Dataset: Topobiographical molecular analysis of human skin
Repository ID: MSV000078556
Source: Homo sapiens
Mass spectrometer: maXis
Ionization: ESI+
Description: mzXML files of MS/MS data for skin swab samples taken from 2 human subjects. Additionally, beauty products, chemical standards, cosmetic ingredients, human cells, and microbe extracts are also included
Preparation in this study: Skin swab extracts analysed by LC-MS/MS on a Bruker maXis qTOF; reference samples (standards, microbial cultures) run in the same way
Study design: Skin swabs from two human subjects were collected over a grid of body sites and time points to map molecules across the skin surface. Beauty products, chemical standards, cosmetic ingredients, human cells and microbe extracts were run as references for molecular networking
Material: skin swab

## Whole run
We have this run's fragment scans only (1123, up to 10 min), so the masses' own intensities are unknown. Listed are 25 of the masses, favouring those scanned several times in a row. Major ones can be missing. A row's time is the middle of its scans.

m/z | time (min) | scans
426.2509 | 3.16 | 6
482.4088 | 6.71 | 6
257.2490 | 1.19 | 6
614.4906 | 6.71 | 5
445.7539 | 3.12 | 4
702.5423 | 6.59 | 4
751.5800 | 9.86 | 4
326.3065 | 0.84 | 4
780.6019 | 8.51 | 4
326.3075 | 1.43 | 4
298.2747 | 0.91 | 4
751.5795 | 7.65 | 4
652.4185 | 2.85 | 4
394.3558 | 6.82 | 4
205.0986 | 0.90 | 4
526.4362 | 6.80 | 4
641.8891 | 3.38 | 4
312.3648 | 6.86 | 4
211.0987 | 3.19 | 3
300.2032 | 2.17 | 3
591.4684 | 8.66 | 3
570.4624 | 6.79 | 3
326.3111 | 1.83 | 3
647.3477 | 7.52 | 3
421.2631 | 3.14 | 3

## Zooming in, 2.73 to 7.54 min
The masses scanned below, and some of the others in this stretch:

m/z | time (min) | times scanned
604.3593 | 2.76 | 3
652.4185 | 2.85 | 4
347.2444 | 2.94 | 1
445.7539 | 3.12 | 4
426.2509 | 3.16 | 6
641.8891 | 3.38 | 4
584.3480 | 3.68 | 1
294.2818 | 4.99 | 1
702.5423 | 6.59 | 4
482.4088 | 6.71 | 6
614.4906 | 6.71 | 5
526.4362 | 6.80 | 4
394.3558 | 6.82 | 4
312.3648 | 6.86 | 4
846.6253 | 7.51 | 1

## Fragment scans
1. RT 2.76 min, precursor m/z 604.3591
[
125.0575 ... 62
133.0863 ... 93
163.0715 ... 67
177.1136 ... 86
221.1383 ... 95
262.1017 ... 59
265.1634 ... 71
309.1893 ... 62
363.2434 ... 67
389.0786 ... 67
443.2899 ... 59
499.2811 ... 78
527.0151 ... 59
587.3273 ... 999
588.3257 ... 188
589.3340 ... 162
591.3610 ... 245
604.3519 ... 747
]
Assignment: Ion C26H54NO14+, likely [M+NH4]+ of C26H50O14; structure open. A better scan would help confirm this.
Annotated peaks: 604.3519: C26H54NO14+ precursor; 588.3257: C25H50NO14+ (loss of CH4); 587.3273: C26H51O14+ (loss of NH3); 309.1893: C14H29O7+; 265.1634: C12H25O6+; 221.1383: C10H21O5+; 133.0863: C6H13O3+; 125.0575: C7H9O2+

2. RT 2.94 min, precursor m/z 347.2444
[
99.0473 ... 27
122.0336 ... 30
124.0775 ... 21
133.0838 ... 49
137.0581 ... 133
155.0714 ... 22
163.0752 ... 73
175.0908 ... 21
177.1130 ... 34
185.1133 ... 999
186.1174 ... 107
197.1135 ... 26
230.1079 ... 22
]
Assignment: Best ion formula, uncertain: C16H36NaO6+.
Annotated peaks: 185.1133: C8H18NaO3+; 133.0838: C6H13O3+

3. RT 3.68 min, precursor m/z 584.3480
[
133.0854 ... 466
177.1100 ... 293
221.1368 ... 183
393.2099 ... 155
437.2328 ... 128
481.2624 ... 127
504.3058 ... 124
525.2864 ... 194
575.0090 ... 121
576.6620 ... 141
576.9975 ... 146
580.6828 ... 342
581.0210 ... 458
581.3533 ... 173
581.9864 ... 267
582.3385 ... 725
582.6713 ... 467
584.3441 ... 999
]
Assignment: Best ion formula, uncertain: C30H50NO10+. This spectrum alone may not be enough to confirm it.

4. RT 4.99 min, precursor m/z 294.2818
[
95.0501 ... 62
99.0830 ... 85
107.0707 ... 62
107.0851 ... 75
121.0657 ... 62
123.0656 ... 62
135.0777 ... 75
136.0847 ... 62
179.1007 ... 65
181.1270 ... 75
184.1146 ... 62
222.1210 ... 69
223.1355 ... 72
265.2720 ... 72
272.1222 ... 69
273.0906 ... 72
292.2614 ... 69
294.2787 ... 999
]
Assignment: Best ion formula, uncertain: C19H36NO+. May be an in-source fragment.

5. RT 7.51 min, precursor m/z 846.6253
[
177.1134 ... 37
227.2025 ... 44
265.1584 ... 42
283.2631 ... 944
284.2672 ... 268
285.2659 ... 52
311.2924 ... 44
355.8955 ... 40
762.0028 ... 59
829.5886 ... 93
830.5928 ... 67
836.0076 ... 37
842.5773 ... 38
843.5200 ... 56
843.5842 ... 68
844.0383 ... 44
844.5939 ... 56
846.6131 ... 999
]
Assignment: Ion C46H89NO10P+, likely [M+NH4]+ of C46H85O10P; structure open. A better scan would help confirm this.
Annotated peaks: 846.6131: C46H89NO10P+ precursor; 830.5928: C45H85NO10P+ (loss of CH4); 829.5886: C46H86O10P+ (loss of NH3); 311.2924: C20H39O2+; 283.2631: C18H35O2+; 265.1584: C19H21O+

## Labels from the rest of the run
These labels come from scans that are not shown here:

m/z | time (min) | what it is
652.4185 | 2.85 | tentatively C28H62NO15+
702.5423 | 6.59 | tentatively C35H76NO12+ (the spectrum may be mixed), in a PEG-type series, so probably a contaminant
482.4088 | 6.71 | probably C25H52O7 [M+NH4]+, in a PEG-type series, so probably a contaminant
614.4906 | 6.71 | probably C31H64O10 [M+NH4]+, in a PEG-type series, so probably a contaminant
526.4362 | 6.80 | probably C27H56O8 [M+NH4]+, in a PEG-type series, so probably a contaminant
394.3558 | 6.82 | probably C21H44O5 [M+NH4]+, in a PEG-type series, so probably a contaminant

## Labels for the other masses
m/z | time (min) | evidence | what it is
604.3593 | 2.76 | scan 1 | probably C26H50O14 [M+NH4]+
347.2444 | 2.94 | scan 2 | tentatively C16H36NaO6+
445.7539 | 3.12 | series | likely an ethoxylated polymer, one of a series 44.026 Da apart in neutral mass
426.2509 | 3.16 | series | likely an ethoxylated polymer, one of a series 44.026 Da apart in neutral mass
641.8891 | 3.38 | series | likely an ethoxylated polymer, one of a series 44.026 Da apart in neutral mass
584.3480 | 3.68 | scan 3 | tentatively C30H50NO10+
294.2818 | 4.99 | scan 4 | tentatively C19H36NO+
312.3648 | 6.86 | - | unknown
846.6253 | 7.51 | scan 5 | probably C46H85O10P [M+NH4]+